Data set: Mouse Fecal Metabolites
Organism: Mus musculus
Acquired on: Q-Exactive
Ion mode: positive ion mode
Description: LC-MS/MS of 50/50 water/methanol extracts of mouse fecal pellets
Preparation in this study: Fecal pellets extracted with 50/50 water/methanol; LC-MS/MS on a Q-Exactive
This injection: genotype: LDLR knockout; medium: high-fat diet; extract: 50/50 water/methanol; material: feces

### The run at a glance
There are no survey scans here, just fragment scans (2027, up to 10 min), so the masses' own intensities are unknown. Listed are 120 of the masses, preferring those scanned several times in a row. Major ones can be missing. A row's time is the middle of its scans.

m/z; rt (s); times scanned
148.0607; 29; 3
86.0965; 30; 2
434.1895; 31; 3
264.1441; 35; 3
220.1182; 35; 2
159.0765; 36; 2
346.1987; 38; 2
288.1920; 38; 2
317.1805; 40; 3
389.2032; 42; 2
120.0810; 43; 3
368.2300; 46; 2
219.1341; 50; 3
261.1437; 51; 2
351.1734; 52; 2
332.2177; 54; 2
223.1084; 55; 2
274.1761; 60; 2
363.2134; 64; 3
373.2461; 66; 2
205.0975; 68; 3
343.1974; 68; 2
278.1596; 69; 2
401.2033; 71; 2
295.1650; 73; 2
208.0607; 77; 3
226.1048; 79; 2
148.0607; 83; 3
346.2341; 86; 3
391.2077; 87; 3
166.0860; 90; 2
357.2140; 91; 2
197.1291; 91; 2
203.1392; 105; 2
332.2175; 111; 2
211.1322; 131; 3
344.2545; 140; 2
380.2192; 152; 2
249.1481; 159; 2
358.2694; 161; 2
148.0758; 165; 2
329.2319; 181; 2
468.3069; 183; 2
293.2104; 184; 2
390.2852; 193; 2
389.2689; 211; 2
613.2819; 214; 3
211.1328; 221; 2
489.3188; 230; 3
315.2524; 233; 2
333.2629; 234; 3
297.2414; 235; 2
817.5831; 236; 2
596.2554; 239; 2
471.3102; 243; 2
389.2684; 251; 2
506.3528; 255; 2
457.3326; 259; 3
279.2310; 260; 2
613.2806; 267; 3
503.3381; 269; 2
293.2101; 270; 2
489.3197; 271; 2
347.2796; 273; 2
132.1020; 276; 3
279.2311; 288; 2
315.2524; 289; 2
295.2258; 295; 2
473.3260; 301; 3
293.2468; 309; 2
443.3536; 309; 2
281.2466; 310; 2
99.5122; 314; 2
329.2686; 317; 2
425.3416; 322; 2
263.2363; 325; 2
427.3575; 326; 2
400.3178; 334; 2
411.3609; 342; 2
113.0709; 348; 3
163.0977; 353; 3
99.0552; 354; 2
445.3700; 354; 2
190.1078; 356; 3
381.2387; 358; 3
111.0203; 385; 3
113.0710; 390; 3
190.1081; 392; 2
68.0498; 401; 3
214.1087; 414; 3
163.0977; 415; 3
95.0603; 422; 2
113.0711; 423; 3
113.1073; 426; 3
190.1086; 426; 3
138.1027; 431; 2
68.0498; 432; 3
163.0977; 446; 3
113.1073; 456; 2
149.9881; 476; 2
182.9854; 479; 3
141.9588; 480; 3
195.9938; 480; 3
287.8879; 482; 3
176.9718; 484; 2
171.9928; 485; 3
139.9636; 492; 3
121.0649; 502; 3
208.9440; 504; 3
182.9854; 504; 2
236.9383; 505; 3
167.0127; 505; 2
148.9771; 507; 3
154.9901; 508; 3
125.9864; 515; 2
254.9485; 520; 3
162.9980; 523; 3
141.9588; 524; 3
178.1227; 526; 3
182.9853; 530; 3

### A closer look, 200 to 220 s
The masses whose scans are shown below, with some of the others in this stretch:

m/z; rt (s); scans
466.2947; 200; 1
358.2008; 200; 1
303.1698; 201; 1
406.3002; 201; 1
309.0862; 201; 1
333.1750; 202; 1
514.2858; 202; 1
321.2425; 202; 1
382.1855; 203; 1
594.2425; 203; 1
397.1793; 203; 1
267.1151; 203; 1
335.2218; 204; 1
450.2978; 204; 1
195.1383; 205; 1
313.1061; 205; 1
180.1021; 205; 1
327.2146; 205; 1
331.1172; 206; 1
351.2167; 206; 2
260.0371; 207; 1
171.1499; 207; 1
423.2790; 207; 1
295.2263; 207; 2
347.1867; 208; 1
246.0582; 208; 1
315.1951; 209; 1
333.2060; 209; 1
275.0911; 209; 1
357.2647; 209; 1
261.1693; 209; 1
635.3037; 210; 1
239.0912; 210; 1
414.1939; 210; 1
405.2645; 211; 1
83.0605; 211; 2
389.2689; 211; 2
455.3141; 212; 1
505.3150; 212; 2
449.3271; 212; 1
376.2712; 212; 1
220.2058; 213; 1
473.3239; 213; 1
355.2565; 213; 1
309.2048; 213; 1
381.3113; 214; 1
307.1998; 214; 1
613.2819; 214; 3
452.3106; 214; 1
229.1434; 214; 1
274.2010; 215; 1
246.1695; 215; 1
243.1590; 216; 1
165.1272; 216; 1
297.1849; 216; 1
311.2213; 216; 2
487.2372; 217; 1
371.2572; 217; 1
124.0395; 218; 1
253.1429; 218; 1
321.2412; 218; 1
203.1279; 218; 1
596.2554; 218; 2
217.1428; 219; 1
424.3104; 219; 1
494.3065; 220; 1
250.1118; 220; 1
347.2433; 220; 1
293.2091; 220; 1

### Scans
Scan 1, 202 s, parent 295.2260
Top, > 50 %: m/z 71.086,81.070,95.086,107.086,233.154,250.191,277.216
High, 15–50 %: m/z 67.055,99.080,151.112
Mass differences fit H2O to 277.216. By mass alone: 107.086 C8H11+, 95.086 C7H11+, 81.070 C6H9+, 71.086 C5H11+, 67.055 C5H7+.

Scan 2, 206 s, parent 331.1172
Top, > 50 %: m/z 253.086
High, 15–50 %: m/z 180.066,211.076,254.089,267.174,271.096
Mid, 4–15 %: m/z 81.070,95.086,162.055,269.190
Mass differences fit C2H4O2 to 271.096. By mass alone: 95.086 C7H11+, 81.070 C6H9+.

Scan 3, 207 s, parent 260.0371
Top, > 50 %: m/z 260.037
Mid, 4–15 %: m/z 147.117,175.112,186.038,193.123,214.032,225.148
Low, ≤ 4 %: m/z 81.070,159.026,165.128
Tentative composition C13H10NO3S+.

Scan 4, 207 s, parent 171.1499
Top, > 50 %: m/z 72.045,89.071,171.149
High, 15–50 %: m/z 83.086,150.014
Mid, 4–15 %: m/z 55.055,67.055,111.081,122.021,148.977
[M+H]+ of C9H18N2O; best candidate, uncertain: 3-Cyclohexyl-1,1-dimethylurea, CN(C)C(=O)NC1CCCCC1.
Assigned peaks:
55.055 = C4H7+
67.055 = C5H7+
72.045 = C3H6NO+ (loss of C6H13N)
83.086 = C6H11+ (loss of C3H8N2O)
89.071 = C3H9N2O+ (loss of C6H10)
111.081 = C7H11O+ (loss of C2H8N2)
171.149 = C9H19N2O+ (precursor)
Structure candidates for C9H18N2O [M+H]+, most likely first:
60% 3-Cyclohexyl-1,1-dimethylurea, CN(C)C(=O)NC1CCCCC1
40% other

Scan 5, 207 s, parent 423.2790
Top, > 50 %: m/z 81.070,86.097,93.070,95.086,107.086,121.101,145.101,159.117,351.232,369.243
By mass alone: 145.101 C11H13+, 107.086 C8H11+, 95.086 C7H11+, 93.070 C7H9+, 86.097 C5H12N+, 81.070 C6H9+.

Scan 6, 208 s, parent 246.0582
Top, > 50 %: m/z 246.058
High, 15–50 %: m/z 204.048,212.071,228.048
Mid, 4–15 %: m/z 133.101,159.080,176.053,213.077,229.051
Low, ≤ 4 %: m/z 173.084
Ion C13H12NO2S+, likely [M+H]+ of C13H11NO2S; structure open.
Assigned peaks:
159.080 = C11H11O+ (loss of C2HNOS)
176.053 = C10H10NS+ (loss of C3H2O2)
204.048 = C11H10NOS+ (loss of C2H2O)
212.071 = C13H10NO2+ (loss of H2S)
228.048 = C13H10NOS+ (loss of H2O)
246.058 = C13H12NO2S+ (precursor)

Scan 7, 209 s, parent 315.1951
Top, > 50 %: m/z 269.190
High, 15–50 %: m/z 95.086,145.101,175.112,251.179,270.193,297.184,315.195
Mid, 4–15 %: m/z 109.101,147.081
Mass differences fit H2O to 297.184, CH2O2 to 269.190, CH2O2 + H2O to 251.179. By mass alone: 145.101 C11H13+, 109.101 C8H13+, 95.086 C7H11+.

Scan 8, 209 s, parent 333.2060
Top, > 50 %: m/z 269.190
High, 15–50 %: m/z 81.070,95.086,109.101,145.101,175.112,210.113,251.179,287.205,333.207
Mass differences fit CH2O2 + H2O to 269.190. By mass alone: 145.101 C11H13+, 109.101 C8H13+, 95.086 C7H11+, 81.070 C6H9+.

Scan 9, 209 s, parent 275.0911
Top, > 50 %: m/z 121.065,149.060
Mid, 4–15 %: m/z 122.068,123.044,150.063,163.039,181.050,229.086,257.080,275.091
Ion C15H15O5+, likely [M+H]+ of C15H14O5; structure open.
Assigned peaks:
121.065 = C8H9O+
123.044 = C7H7O2+
149.060 = C9H9O2+
163.039 = C9H7O3+
181.050 = C9H9O4+ (loss of C6H6O)
229.086 = C14H13O3+ (loss of CH2O2)
257.080 = C15H13O4+ (loss of H2O)
275.091 = C15H15O5+ (precursor)
Structure candidates for C15H14O5 [M+H]+, most likely first:
27% 6'-Hydroxy-O-desmethylangolensin, CC(C(=O)c1c(O)cc(O)cc1O)c1ccc(O)cc1
17% 3'-Hydroxy-O-desmethylangolensin, CC(C(=O)c1ccc(O)c(O)c1O)c1ccc(O)cc1
14% 5'-Hydroxy-O-desmethylangolensin, CC(C(=O)c1cc(O)c(O)cc1O)c1ccc(O)cc1
4% 2,5-dihydroxy-4-[1-(4-hydroxyphenyl)ethyl]benzoic acid, CC(c1ccc(O)cc1)c1cc(O)c(C(=O)O)cc1O
38% other

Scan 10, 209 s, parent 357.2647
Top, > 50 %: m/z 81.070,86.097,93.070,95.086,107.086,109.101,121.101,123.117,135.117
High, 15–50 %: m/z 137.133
By mass alone: 137.133 C10H17+, 135.117 C10H15+, 123.117 C9H15+, 109.101 C8H13+, 107.086 C8H11+, 95.086 C7H11+, 93.070 C7H9+, 86.097 C5H12N+, 81.070 C6H9+.

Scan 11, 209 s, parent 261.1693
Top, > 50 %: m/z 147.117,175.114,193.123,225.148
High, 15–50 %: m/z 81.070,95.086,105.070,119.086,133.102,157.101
Mass differences fit 2 H2O to 225.148. By mass alone: 157.101 C12H13+, 147.117 C11H15+, 133.102 C10H13+, 119.086 C9H11+, 105.070 C8H9+, 95.086 C7H11+, 81.070 C6H9+.

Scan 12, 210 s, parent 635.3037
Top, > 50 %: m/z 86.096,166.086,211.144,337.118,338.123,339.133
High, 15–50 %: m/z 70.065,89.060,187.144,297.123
Ion C34H43N4O8+, likely [M+H]+ of C34H42N4O8; structure open.
Assigned peaks:
70.065 = C4H8N+
86.096 = C5H12N+
166.086 = C9H12NO2+
187.144 = C9H19N2O2+
211.144 = C11H19N2O2+
297.123 = C17H17N2O3+
338.123 = C16H20NO7+

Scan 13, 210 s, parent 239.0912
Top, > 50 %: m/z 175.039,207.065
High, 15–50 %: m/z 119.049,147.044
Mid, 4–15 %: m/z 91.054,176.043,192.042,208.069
[M+H]+ of C12H14O5, probably Methyl sinapate, COC(=O)C=Cc1cc(OC)c(O)c(OC)c1. Likely class: Cinnamic acids and derivatives.
Assigned peaks:
91.054 = C7H7+ benzyl/tropylium
119.049 = C8H7O+
147.044 = C9H7O2+ coumaroyl acylium
175.039 = C10H7O3+
207.065 = C11H11O4+ (loss of CH4O)
Structure candidates for C12H14O5 [M+H]+, most likely first:
76% Methyl sinapate, COC(=O)C=Cc1cc(OC)c(O)c(OC)c1
7% methyl 5-hydroxy-4-methoxy-2-(1-methoxyethenyl)benzoate, C=C(OC)c1cc(OC)c(O)cc1C(=O)OC
17% other

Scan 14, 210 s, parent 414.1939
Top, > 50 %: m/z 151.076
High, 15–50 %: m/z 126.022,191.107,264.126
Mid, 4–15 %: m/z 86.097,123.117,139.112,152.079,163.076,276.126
Ion C20H32NO6S+, likely [M+H]+ of C20H31NO6S; structure open. This scan alone may not settle the call.
Assigned peaks:
86.097 = C5H12N+
123.117 = C9H15+
126.022 = C2H8NO3S+
139.112 = C9H15O+
151.076 = C9H11O2+
163.076 = C10H11O2+
191.107 = C12H15O2+
264.126 = C11H22NO4S+
Structure candidates for C20H31NO6S [M+H]+, most likely first:
15% Cc1c(O)cc2c(c1C)OC(C)(CCCC(C)C(=O)NCCS(=O)(=O)O)CC2 (in silico)
85% other

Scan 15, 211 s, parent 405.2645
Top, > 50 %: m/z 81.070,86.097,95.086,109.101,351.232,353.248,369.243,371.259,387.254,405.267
Mass differences fit H2O to 387.254, 2 H2O to 369.243, 3 H2O to 351.232. By mass alone: 109.101 C8H13+, 95.086 C7H11+, 86.097 C5H12N+, 81.070 C6H9+.

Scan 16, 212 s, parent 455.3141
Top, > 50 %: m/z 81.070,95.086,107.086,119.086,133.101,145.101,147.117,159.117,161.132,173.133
Ranked ion formulas (unconfirmed): C24H43N2O6+, score 0.12. By mass alone: 147.117 C11H15+, 145.101 C11H13+, 133.101 C10H13+, 119.086 C9H11+, 107.086 C8H11+, 95.086 C7H11+, 81.070 C6H9+.

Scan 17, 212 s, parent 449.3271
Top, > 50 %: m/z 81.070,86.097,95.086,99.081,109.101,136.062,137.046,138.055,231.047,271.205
By mass alone: 109.101 C8H13+, 95.086 C7H11+, 86.097 C5H12N+, 81.070 C6H9+.

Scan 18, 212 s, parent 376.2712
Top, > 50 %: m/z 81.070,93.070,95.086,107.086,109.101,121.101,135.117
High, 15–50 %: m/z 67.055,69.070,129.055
The ion is C19H38NO6+.
Assigned peaks:
67.055 = C5H7+
69.070 = C5H9+
81.070 = C6H9+
93.070 = C7H9+
95.086 = C7H11+
107.086 = C8H11+
109.101 = C8H13+
129.055 = C6H9O3+
135.117 = C10H15+

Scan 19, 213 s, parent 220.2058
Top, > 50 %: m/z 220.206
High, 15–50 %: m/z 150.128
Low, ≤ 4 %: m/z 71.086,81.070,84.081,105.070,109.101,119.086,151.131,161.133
The ion is C15H26N+.
Assigned peaks:
71.086 = C5H11+
81.070 = C6H9+
84.081 = C5H10N+
105.070 = C8H9+
109.101 = C8H13+
119.086 = C9H11+
150.128 = C10H16N+ (loss of C5H10)
161.133 = C12H17+ (loss of C3H9N)
220.206 = C15H26N+ (precursor)

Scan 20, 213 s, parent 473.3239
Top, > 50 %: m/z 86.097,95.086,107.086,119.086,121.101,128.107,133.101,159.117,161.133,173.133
By mass alone: 161.133 C12H17+, 159.117 C12H15+, 133.101 C10H13+, 119.086 C9H11+, 107.086 C8H11+, 95.086 C7H11+, 86.097 C5H12N+.

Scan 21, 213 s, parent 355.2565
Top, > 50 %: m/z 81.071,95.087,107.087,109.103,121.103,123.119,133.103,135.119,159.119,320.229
By mass alone: 109.103 C8H13+, 107.087 C8H11+, 95.087 C7H11+, 81.071 C6H9+.

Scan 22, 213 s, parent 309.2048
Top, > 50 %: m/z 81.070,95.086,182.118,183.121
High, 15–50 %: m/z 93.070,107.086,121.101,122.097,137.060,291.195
The ion is C18H29O4+.
Assigned peaks:
81.070 = C6H9+
93.070 = C7H9+
95.086 = C7H11+
107.086 = C8H11+
137.060 = C8H9O2+
291.195 = C18H27O3+ (loss of H2O)

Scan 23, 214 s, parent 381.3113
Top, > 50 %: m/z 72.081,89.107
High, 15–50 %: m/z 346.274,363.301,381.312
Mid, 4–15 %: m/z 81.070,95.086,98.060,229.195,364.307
Ion C22H41N2O3+, likely [M+H]+ of C22H40N2O3; structure open.
Assigned peaks:
72.081 = C4H10N+
81.070 = C6H9+
89.107 = C4H13N2+
95.086 = C7H11+
98.060 = C5H8NO+
346.274 = C22H36NO2+ (loss of H2O + NH3)
363.301 = C22H39N2O2+ (loss of H2O)
381.312 = C22H41N2O3+ (precursor)
Structure candidates for C22H40N2O3 [M+H]+, most likely first:
11% CCCCCC(O)C=CC1CCC(=O)C1CCCCC(=O)NCCCCN (in silico)
89% other

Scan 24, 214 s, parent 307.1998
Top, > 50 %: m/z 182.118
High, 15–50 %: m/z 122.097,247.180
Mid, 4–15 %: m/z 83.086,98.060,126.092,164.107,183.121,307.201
Tentative composition C17H27N2O3+.
Assigned peaks:
83.086 = C6H11+
98.060 = C5H8NO+
122.097 = C8H12N+
126.092 = C7H12NO+
164.107 = C10H14NO+
182.118 = C10H16NO2+
247.180 = C15H23N2O+ (loss of C2H4O2)
307.201 = C17H27N2O3+ (precursor)

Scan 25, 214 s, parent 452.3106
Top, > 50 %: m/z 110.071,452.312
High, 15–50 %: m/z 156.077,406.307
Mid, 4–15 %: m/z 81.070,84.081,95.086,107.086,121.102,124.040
Ion C24H42N3O5+, likely [M+H]+ of C24H41N3O5; structure open. This scan alone may not settle the call.
Assigned peaks:
81.070 = C6H9+
84.081 = C5H10N+
95.086 = C7H11+
107.086 = C8H11+
110.071 = C5H8N3+
124.040 = C6H6NO2+
156.077 = C6H10N3O2+
406.307 = C23H40N3O3+ (loss of CH2O2)
452.312 = C24H42N3O5+ (precursor)
Structure candidates for C24H41N3O5 [M+H]+, most likely first:
11% O=C(O)CCCCCCCCCCCCCCCCC(=O)NC(Cc1cnc[nH]1)C(=O)O (in silico)
4% O=C(CCCCCCCC1OC1CCCCCCCCO)NC(Cc1cnc[nH]1)C(=O)O (in silico)
85% other

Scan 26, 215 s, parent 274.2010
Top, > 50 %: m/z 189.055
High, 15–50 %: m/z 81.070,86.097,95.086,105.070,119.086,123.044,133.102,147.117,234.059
Tentative composition C14H28NO4+. This scan alone may not settle the call.
Assigned peaks:
81.070 = C6H9+
95.086 = C7H11+
105.070 = C8H9+
119.086 = C9H11+
123.044 = C7H7O2+
133.102 = C10H13+
147.117 = C11H15+

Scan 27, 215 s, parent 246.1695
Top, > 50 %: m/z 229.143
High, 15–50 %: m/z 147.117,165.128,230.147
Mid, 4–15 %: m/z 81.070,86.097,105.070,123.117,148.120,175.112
Probably FA 12:2;O2, C12H20O4, as [M+NH4]+.
Assigned peaks:
81.070 = C6H9+
105.070 = C8H9+
123.117 = C9H15+
147.117 = C11H15+
165.128 = C11H17O+
175.112 = C12H15O+
229.143 = C12H21O4+ (loss of NH3)

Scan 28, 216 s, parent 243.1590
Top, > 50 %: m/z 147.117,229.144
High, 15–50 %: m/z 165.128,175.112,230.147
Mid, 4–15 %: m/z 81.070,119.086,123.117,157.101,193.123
By mass alone: 123.117 C9H15+, 81.070 C6H9+.

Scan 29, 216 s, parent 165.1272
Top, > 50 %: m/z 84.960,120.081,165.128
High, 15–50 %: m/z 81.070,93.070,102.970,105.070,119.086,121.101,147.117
Mass differences fit H2O to 147.117, C2H6O to 119.086. By mass alone: 147.117 C11H15+, 120.081 C8H10N+, 119.086 C9H11+, 105.070 C8H9+, 93.070 C7H9+, 81.070 C6H9+.

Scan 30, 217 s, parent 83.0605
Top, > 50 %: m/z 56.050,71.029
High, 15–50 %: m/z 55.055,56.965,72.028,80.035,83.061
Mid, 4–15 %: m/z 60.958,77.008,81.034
The ion is C4H7N2+. This scan alone may not settle the call. Much of the strong signal is not assigned to this ion.

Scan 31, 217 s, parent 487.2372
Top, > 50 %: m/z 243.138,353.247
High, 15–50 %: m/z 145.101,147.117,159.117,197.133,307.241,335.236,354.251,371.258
By mass alone: 147.117 C11H15+, 145.101 C11H13+.

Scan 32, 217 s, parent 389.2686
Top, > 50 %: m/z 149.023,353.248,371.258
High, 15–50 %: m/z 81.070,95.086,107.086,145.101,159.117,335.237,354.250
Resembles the [M+H]+ spectrum of Digitoxigenin (CC12CCC(O)CC1CCC1C2CCC2(C)C(C3=CC(=O)OC3)CCC12O, m/z 375.2530); the precursor differs by +CH2. Likely C24H36O4, observed as [M+H]+. The formula is firmer than the structure.
Assigned peaks:
81.070 = C6H9+
95.086 = C7H11+
107.086 = C8H11+
145.101 = C11H13+
159.117 = C12H15+
335.237 = C24H31O+ (loss of 3 H2O)
353.248 = C24H33O2+ (loss of 2 H2O)
371.258 = C24H35O3+ (loss of H2O)

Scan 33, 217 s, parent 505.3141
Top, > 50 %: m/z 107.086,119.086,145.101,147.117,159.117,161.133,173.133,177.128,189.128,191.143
By mass alone: 161.133 C12H17+, 147.117 C11H15+, 145.101 C11H13+, 119.086 C9H11+, 107.086 C8H11+.

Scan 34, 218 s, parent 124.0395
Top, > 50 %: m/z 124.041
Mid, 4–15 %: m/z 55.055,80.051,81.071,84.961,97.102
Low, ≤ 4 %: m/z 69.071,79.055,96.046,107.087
Mass differences fit CO to 96.046, CO2 to 80.051. By mass alone: 96.046 C5H6NO+, 80.051 C5H6N+, 55.055 C4H7+.

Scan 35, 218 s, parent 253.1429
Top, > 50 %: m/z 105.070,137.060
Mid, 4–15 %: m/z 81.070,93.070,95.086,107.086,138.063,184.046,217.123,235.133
Ion C14H21O4+, likely [M+H]+ of C14H20O4; structure open.
Assigned peaks:
81.070 = C6H9+
93.070 = C7H9+
95.086 = C7H11+
105.070 = C8H9+
107.086 = C8H11+
137.060 = C8H9O2+
217.123 = C14H17O2+ (loss of 2 H2O)
235.133 = C14H19O3+ (loss of H2O)
Structure candidates for C14H20O4 [M+H]+, most likely first:
7% Pestalotioprolide F, CC1CCCC(O)C=CC=CC(O)C=CC(=O)O1
3% CCCCCC(=O)OC12C=CC(=O)CC1OCC2
90% other

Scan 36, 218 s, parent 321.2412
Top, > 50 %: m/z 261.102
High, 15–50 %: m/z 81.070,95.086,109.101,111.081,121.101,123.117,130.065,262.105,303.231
The ion is C20H33O3+.
Assigned peaks:
81.070 = C6H9+
95.086 = C7H11+
109.101 = C8H13+
111.081 = C7H11O+
123.117 = C9H15+
303.231 = C20H31O2+ (loss of H2O)

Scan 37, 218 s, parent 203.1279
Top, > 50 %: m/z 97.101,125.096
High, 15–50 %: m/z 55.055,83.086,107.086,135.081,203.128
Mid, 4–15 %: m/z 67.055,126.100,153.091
[M+H]+ of C10H18O4; best candidate, uncertain: COC(=O)CCCCCCCC(=O)O.
Assigned peaks:
55.055 = C4H7+
67.055 = C5H7+
83.086 = C6H11+
97.101 = C7H13+
107.086 = C8H11+
125.096 = C8H13O+ (loss of C2H6O3)
135.081 = C9H11O+
153.091 = C9H13O2+
203.128 = C10H19O4+ (precursor)
Structure candidates for C10H18O4 [M+H]+, most likely first:
66% COC(=O)CCCCCCCC(=O)O
9% Sebacic acid, O=C(O)CCCCCCCCC(=O)O
25% other

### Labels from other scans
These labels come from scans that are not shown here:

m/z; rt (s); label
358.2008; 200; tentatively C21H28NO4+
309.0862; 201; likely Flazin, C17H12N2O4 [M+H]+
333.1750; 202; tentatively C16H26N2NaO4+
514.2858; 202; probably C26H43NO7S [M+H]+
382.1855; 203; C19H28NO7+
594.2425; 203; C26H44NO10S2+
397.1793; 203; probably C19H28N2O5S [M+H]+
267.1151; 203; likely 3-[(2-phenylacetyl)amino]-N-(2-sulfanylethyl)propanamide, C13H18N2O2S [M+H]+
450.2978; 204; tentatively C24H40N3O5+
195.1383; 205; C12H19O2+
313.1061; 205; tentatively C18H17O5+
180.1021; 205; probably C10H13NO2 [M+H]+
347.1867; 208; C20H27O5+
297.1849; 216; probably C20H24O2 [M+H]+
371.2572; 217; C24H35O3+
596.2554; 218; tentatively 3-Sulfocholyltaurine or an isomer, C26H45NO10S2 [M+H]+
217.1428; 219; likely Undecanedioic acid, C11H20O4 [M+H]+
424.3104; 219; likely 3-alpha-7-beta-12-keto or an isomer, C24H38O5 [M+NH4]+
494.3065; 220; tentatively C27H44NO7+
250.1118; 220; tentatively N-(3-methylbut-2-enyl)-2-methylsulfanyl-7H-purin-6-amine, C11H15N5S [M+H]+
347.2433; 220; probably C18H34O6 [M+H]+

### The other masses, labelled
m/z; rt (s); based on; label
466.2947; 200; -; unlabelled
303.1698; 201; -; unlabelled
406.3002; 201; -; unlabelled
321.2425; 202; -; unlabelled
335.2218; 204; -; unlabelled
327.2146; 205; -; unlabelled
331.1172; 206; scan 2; unlabelled
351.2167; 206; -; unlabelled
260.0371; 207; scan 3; tentatively C13H10NO3S+
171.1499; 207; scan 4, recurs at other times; tentatively 3-Cyclohexyl-1,1-dimethylurea, C9H18N2O [M+H]+ (perhaps background, or a peak's tail)
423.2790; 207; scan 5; unlabelled
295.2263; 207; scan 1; unlabelled
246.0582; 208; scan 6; probably C13H11NO2S [M+H]+
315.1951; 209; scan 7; unlabelled
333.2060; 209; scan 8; unlabelled
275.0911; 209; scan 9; probably C15H14O5 [M+H]+
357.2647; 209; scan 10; unlabelled
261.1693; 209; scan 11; unlabelled
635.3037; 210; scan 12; probably C34H42N4O8 [M+H]+
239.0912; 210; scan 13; likely Methyl sinapate, C12H14O5 [M+H]+
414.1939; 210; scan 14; probably C20H31NO6S [M+H]+
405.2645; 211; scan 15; unlabelled
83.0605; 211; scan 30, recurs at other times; probably C4H7N2+ (the spectrum may be mixed) (perhaps background, or a peak's tail)
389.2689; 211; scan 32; probably C24H36O4 [M+H]+
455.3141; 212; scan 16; unlabelled
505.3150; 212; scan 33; unlabelled
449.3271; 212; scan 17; unlabelled
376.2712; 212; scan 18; C19H38NO6+
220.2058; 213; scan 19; C15H26N+
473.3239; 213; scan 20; unlabelled
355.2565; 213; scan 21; unlabelled
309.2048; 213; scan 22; C18H29O4+
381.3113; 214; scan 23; probably C22H40N2O3 [M+H]+
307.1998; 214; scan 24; tentatively C17H27N2O3+
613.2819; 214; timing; probably [M+NH4]+ of the molecule that gives 596.2554 (tentatively 3-Sulfocholyltaurine or an isomer)
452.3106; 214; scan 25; probably C24H41N3O5 [M+H]+
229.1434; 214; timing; probably [M+H]+ of the molecule that gives 246.1695 (likely FA 12:2;O2)
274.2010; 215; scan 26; tentatively C14H28NO4+
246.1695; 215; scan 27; likely FA 12:2;O2, C12H20O4 [M+NH4]+
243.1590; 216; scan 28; unlabelled
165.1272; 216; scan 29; unlabelled
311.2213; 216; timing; probably [M+H-2H2O]+ of the molecule that gives 347.2433 (C18H34O6)
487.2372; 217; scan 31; unlabelled
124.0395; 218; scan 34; unlabelled
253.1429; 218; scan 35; probably C14H20O4 [M+H]+
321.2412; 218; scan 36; C20H33O3+
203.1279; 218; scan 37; tentatively COC(=O)CCCCCCCC(=O)O, C10H18O4 [M+H]+
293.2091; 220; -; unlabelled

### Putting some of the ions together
- At 215 s, 2 masses probably come from one molecule, likely FA 12:2;O2 (C12H20O4): 246.1695 [M+NH4]+ and 229.1434 [M+H]+.
- At 218 s, 2 masses probably come from one molecule, tentatively 3-Sulfocholyltaurine or an isomer (C26H45NO10S2): 596.2554 [M+H]+ and 613.2819 [M+NH4]+.
- At 220 s, 2 masses probably come from one molecule, C18H34O6: 347.2433 [M+H]+ and 311.2213 [M+H-2H2O]+.